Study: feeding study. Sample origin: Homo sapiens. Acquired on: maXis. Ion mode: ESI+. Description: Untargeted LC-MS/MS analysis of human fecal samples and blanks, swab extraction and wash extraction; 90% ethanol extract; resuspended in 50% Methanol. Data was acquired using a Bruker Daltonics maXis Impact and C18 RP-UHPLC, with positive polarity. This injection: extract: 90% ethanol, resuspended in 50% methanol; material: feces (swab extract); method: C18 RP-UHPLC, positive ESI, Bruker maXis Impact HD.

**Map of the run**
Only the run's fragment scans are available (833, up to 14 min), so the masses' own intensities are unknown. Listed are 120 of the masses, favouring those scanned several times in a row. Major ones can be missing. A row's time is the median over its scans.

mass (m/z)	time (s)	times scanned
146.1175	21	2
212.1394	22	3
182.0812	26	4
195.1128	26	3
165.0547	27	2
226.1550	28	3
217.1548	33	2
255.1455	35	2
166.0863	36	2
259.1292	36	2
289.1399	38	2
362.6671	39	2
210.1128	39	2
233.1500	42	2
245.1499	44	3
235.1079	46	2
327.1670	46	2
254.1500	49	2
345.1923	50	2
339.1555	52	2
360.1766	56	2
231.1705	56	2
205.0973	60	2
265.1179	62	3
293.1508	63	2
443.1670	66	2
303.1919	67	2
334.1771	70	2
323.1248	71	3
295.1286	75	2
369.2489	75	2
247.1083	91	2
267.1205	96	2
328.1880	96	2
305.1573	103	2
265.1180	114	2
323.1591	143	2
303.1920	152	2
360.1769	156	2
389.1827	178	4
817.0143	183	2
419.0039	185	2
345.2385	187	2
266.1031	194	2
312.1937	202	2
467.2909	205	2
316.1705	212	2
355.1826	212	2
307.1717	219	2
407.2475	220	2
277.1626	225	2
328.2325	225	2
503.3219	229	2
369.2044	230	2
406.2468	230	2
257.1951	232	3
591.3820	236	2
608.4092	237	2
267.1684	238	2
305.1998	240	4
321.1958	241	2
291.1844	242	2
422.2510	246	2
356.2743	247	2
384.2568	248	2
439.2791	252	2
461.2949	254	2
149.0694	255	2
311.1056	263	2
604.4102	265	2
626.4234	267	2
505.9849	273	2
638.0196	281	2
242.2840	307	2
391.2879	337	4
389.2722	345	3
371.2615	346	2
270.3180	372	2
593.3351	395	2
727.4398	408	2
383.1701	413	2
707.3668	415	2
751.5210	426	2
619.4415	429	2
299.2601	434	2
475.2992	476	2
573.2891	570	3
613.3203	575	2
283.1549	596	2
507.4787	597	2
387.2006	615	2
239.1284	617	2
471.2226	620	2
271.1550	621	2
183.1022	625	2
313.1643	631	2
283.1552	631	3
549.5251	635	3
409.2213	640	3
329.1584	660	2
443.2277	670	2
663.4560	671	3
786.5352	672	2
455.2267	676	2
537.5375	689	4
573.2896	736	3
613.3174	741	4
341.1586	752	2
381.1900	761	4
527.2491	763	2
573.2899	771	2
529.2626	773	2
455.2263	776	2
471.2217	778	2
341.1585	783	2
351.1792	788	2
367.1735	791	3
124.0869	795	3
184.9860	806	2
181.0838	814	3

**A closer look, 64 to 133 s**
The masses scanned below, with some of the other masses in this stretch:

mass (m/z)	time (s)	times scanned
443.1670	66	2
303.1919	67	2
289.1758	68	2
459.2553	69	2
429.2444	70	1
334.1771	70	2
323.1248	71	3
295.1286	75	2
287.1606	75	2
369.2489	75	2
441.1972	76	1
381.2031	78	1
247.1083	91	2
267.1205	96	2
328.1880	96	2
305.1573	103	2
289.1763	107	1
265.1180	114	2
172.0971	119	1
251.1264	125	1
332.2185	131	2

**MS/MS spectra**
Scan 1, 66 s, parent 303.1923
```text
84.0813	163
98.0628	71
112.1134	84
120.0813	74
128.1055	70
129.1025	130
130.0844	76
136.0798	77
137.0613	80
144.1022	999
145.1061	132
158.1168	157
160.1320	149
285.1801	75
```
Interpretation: Tentative composition C14H27N2O5+. (p = 0.55).
Assigned peaks:
  84.0813: C5H10N+
  112.1134: C7H14N+
  120.0813: C8H10N+
  128.1055: C7H14NO+
  129.1025: C6H13N2O+
  137.0613: C8H9O2+
  144.1022: C7H14NO2+
  158.1168: C8H16NO2+
  160.1320: C8H18NO2+
  285.1801: C14H25N2O4+

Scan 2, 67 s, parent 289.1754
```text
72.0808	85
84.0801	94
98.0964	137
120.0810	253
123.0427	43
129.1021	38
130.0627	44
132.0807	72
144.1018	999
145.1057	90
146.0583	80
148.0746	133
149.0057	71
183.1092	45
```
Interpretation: Ion C13H25N2O5+, likely [M+H]+ of C13H24N2O5; structure open. (p = 0.87). Class: Carboxylic acids and derivatives. This scan alone may not settle the call.
Assigned peaks:
  72.0808: C4H10N+
  84.0801: C5H10N+
  98.0964: C6H12N+
  120.0810: C8H10N+
  123.0427: C7H7O2+
  132.0807: C9H10N+
  144.1018: C7H14NO2+
  148.0746: C9H10NO+

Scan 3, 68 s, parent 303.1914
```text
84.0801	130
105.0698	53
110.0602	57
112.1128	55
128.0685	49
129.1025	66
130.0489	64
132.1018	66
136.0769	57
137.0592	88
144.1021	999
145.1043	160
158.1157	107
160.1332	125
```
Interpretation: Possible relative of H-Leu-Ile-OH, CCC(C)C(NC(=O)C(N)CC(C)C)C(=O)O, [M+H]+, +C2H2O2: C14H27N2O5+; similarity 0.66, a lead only. Tentative formulas, best first: C14H27N2O5+ 0.26. Fragments with one fitting formula: 112.1128 C7H14N+, 84.0801 C5H10N+.

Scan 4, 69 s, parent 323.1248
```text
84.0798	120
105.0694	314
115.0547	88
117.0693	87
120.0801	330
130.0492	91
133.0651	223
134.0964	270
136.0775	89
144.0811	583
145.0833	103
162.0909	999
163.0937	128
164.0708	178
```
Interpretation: Tentative composition C15H19N2O6+. (p = 0.65).
Assigned peaks:
  84.0798: C5H10N+
  105.0694: C8H9+
  115.0547: C9H7+
  117.0693: C9H9+
  120.0801: C8H10N+
  130.0492: C5H8NO3+
  133.0651: C9H9O+
  134.0964: C9H12N+
  136.0775: C8H10NO+
  144.0811: C10H10N+
  162.0909: C10H12NO+
  164.0708: C9H10NO2+
Ranked candidates for C15H18N2O6 [M+H]+:
  O=CC(Cc1ccccc1)NCC(=O)NC(CC(=O)O)C(=O)O (in silico) 0.12
  none of these 0.88

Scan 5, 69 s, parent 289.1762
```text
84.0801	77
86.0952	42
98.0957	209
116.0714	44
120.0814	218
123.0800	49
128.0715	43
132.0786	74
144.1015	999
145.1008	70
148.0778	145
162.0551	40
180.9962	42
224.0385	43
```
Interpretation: Ion C13H25N2O5+, likely [M+H]+ of C13H24N2O5; structure open. (p = 0.88). Class: Carboxylic acids and derivatives.
Assigned peaks:
  84.0801: C5H10N+
  86.0952: C5H12N+
  98.0957: C6H12N+
  116.0714: C5H10NO2+
  120.0814: C8H10N+
  128.0715: C6H10NO2+
  144.1015: C7H14NO2+
  145.1008: C11H13+

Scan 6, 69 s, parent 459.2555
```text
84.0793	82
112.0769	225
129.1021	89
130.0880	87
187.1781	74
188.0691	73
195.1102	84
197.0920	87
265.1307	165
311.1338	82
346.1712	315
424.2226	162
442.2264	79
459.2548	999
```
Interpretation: Losses from the precursor: NH3 to 442.2264. Fragments with one fitting formula: 130.0880 C6H12NO2+, 84.0793 C5H10N+.

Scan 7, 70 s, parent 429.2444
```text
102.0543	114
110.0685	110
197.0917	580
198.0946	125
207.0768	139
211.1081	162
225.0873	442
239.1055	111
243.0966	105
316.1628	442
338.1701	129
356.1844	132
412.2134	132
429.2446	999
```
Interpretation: Losses from the precursor: NH3 to 412.2134. Fragments with one fitting formula: 102.0543 C4H8NO2+.

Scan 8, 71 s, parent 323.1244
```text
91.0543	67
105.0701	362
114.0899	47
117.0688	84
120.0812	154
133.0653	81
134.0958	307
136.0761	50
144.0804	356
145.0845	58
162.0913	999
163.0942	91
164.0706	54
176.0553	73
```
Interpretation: Tentative composition C15H19N2O6+. (p = 0.65).
Assigned peaks:
  91.0543: C7H7+
  105.0701: C8H9+
  114.0899: C6H12NO+
  117.0688: C9H9+
  120.0812: C8H10N+
  133.0653: C9H9O+
  134.0958: C9H12N+
  136.0761: C8H10NO+
  144.0804: C10H10N+
  162.0913: C10H12NO+
  164.0706: C9H10NO2+
  176.0553: C6H10NO5+
Ranked candidates for C15H18N2O6 [M+H]+:
  O=CC(Cc1ccccc1)NCC(=O)NC(CC(=O)O)C(=O)O (in silico) 0.12
  none of these 0.88

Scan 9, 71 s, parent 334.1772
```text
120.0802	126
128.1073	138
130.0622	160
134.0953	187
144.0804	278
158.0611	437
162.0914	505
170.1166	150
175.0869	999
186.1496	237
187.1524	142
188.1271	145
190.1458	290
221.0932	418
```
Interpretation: Ion C17H24N3O4+, likely [M+H]+ of C17H23N3O4; structure open. This scan alone may not settle the call. (p = 0.80).
Assigned peaks:
  120.0802: C8H10N+
  128.1073: C7H14NO+
  130.0622: C4H8N3O2+
  134.0953: C9H12N+
  144.0804: C10H10N+
  158.0611: C10H8NO+
  162.0914: C10H12NO+
  170.1166: C9H16NO2+
  175.0869: C10H11N2O+
  186.1496: C10H20NO2+
  188.1271: C9H18NO3+
  221.0932: C11H13N2O3+

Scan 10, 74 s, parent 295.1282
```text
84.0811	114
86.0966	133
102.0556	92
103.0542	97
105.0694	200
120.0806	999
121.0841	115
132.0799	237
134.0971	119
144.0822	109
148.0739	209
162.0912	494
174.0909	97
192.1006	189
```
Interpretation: Ion C14H19N2O5+, likely [M+H]+ of C14H18N2O5; structure open. (p = 0.89).
Assigned peaks:
  84.0811: C5H10N+
  86.0966: C5H12N+
  102.0556: C4H8NO2+
  103.0542: C8H7+
  105.0694: C8H9+
  120.0806: C8H10N+
  132.0799: C9H10N+
  134.0971: C9H12N+
  144.0822: C10H10N+
  148.0739: C9H10NO+
  162.0912: C10H12NO+
  174.0909: C11H12NO+
  192.1006: C11H14NO2+

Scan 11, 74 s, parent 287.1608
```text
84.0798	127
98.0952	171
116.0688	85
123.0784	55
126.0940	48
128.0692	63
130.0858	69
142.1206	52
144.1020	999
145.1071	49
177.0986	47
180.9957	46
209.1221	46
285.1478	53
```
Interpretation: Tentative composition C13H23N2O5+. (p = 0.55).
Assigned peaks:
  84.0798: C5H10N+
  98.0952: C6H12N+
  116.0688: C5H10NO2+
  128.0692: C6H10NO2+
  130.0858: C6H12NO2+
  144.1020: C7H14NO2+

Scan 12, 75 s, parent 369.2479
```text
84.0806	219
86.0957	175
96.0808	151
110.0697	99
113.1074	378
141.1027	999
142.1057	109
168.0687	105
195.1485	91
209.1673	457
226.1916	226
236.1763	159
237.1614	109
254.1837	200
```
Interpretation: Tentative formulas, best first: C18H33N4O4+ 0.17. Fragments with one fitting formula: 113.1074 C6H13N2+, 86.0957 C5H12N+, 84.0806 C5H10N+.

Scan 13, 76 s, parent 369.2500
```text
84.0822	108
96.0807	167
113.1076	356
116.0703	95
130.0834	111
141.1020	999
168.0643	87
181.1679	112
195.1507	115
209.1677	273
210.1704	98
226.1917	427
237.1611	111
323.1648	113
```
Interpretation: Fragments with one fitting formula: 116.0703 C5H10NO2+, 113.1076 C6H13N2+, 84.0822 C5H10N+.

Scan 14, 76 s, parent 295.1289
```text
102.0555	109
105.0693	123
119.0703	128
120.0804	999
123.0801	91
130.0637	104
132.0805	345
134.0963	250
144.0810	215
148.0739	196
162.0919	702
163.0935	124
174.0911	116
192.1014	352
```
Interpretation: Ion C14H19N2O5+, likely [M+H]+ of C14H18N2O5; structure open. (p = 0.89).
Assigned peaks:
  102.0555: C4H8NO2+
  105.0693: C8H9+
  119.0703: C5H11O3+
  120.0804: C8H10N+
  130.0637: C9H8N+
  132.0805: C9H10N+
  134.0963: C9H12N+
  144.0810: C10H10N+
  162.0919: C10H12NO+
  174.0911: C11H12NO+
  192.1014: C11H14NO2+

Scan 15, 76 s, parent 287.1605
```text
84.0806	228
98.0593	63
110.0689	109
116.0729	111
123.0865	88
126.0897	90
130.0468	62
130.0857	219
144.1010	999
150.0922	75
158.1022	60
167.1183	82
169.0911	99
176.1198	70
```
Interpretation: Tentative composition C13H23N2O5+. This scan alone may not settle the call. (p = 0.73).
Assigned peaks:
  84.0806: C5H10N+
  98.0593: C5H8NO+
  126.0897: C7H12NO+
  130.0857: C6H12NO2+
  144.1010: C7H14NO2+
  150.0922: C9H12NO+
  167.1183: C9H15N2O+

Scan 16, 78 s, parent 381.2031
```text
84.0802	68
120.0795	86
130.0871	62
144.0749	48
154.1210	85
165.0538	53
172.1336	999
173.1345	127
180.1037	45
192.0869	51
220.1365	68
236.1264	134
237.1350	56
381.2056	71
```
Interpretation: Tentative formulas, best first: C19H29N2O6+ 0.27. Fragments with one fitting formula: 84.0802 C5H10N+.

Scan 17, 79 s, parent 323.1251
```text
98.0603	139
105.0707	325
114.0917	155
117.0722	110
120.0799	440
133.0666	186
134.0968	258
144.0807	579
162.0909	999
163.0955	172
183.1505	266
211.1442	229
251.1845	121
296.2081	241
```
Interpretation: Tentative formulas, best first: C15H19N2O6+ 0.34.

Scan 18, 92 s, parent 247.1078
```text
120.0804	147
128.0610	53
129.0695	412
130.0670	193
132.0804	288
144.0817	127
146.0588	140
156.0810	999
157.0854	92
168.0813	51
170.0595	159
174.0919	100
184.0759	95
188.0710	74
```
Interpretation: Ion C13H15N2O3+, likely [M+H]+ of C13H14N2O3; structure open. (p = 0.97).
Assigned peaks:
  120.0804: C8H10N+
  129.0695: C10H9+
  130.0670: C9H8N+
  132.0804: C9H10N+
  144.0817: C10H10N+
  146.0588: C9H8NO+
  156.0810: C11H10N+
  168.0813: C12H10N+
  170.0595: C11H8NO+
  174.0919: C11H12NO+
  184.0759: C12H10NO+
  188.0710: C11H10NO2+
Ranked candidates for C13H14N2O3 [M+H]+:
  O=C(O)C1Cc2c([nH]c3ccccc23)C(CO)N1 0.38
  3-(2-acetyl-1H-indol-3-yl)-2-aminopropanoic acid, CC(=O)c1[nH]c2ccccc2c1CC(N)C(=O)O 0.04
  3-(3-acetylindol-3-yl)-2-aminopropanoic acid, CC(=O)C1(CC(N)C(=O)O)C=Nc2ccccc21 0.03
  none of these 0.55

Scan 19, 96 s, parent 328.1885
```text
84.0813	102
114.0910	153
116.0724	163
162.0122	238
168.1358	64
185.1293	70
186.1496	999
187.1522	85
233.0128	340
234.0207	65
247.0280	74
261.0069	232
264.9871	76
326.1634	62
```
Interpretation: Fragments with one fitting formula: 116.0724 C5H10NO2+, 84.0813 C5H10N+.

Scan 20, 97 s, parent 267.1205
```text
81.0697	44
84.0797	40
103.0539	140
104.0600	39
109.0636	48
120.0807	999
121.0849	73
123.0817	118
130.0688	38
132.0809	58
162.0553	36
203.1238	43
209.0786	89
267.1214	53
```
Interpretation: No annotation.

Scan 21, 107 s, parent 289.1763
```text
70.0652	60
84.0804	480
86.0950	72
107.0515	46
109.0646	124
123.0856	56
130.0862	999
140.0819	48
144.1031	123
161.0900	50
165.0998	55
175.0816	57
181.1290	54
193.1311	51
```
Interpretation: Ion C13H25N2O5+, likely [M+H]+ of C13H24N2O5; structure open. (p = 0.96). Class: Carboxylic acids and derivatives.
Assigned peaks:
  70.0652: C4H8N+
  84.0804: C5H10N+
  86.0950: C5H12N+
  109.0646: C7H9O+
  130.0862: C6H12NO2+
  144.1031: C7H14NO2+

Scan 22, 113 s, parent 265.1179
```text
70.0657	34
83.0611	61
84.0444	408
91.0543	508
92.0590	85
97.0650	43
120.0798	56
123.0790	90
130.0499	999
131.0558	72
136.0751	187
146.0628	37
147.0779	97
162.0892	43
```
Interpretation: Neutral formula C13H16N2O4 ([M+H]+); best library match Phenylacetylglutamine, SMILES N=C(O)CCC(N=C(O)Cc1ccccc1)C(=O)O. (Carboxylic acids and derivatives).
Assigned peaks:
  83.0611: C4H7N2+
  84.0444: C4H6NO+
  91.0543: C7H7+ benzyl/tropylium
  130.0499: C5H8NO3+ (*C(CCC(=N)O)C(=O)O)
  136.0751: C8H10NO+ (*N=C(O)Cc1ccccc1)
  147.0779: C5H11N2O3+

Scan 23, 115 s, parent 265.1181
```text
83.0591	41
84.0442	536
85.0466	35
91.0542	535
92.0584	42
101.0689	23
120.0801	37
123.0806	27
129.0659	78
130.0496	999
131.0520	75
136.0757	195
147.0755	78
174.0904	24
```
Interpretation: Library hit: Phenylacetylglutamine; C13H16N2O4; [M+H]+; N=C(O)CCC(N=C(O)Cc1ccccc1)C(=O)O. Belongs to Organic acids and derivatives / Carboxylic acids and derivatives.
Assigned peaks:
  83.0591: C4H7N2+
  84.0442: C4H6NO+
  91.0542: C7H7+ benzyl/tropylium
  129.0659: C5H9N2O2+
  130.0496: C5H8NO3+ (*C(CCC(=N)O)C(=O)O)
  136.0757: C8H10NO+ (*N=C(O)Cc1ccccc1)
  147.0755: C5H11N2O3+

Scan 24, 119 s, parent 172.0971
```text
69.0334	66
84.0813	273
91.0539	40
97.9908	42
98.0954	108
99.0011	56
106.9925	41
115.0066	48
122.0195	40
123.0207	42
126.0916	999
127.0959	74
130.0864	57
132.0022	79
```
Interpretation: Ion C8H14NO3+, likely [M+H]+ of C8H13NO3; structure open. (p = 0.93).
Assigned peaks:
  69.0334: C4H5O+
  84.0813: C5H10N+
  98.0954: C6H12N+
  126.0916: C7H12NO+
  130.0864: C6H12NO2+

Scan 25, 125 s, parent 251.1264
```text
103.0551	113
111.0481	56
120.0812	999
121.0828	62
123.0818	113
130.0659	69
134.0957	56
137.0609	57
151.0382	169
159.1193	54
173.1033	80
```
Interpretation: No confident match or formula.

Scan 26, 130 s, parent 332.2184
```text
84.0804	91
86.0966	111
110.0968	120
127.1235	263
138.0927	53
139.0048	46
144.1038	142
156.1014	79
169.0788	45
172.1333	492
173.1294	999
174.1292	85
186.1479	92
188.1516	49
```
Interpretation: Ion C15H30N3O5+, likely [M+H]+ of C15H29N3O5; structure open. (p = 0.91). Class: Carboxylic acids and derivatives.
Assigned peaks:
  84.0804: C5H10N+
  86.0966: C5H12N+
  110.0968: C7H12N+
  127.1235: C7H15N2+
  138.0927: C8H12NO+
  144.1038: C7H14NO2+
  156.1014: C8H14NO2+
  172.1333: C9H18NO2+
  173.1294: C8H17N2O2+
  174.1292: C12H16N+
  186.1479: C10H20NO2+

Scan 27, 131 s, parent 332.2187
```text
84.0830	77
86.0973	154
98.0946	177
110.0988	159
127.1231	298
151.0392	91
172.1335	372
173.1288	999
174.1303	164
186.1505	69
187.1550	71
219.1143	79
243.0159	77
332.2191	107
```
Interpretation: Ion C15H30N3O5+, likely [M+H]+ of C15H29N3O5; structure open. (p = 0.89). Class: Carboxylic acids and derivatives. This scan alone may not settle the call.
Assigned peaks:
  86.0973: C5H12N+
  98.0946: C6H12N+
  127.1231: C7H15N2+
  151.0392: C8H7O3+
  172.1335: C9H18NO2+
  173.1288: C8H17N2O2+
  186.1505: C10H20NO2+
  219.1143: C12H15N2O2+
  332.2191: C15H30N3O5+ (precursor)

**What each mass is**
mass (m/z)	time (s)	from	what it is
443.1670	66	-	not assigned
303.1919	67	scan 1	tentatively C14H27N2O5+
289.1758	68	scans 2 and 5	probably C13H24N2O5 [M+H]+
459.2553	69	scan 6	not assigned
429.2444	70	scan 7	not assigned
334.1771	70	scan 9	probably C17H23N3O4 [M+H]+
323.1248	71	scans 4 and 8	tentatively C15H19N2O6+
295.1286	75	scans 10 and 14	probably C14H18N2O5 [M+H]+
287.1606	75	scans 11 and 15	tentatively C13H23N2O5+
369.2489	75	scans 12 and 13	not assigned
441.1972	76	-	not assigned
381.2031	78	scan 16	not assigned
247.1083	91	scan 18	probably C13H14N2O3 [M+H]+
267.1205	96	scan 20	not assigned
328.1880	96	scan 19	not assigned
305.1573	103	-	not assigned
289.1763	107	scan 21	probably C13H24N2O5 [M+H]+
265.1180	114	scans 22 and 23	putatively Phenylacetylglutamine, C13H16N2O4 [M+H]+
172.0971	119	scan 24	probably C8H13NO3 [M+H]+
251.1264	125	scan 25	not assigned
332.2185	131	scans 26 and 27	probably C15H29N3O5 [M+H]+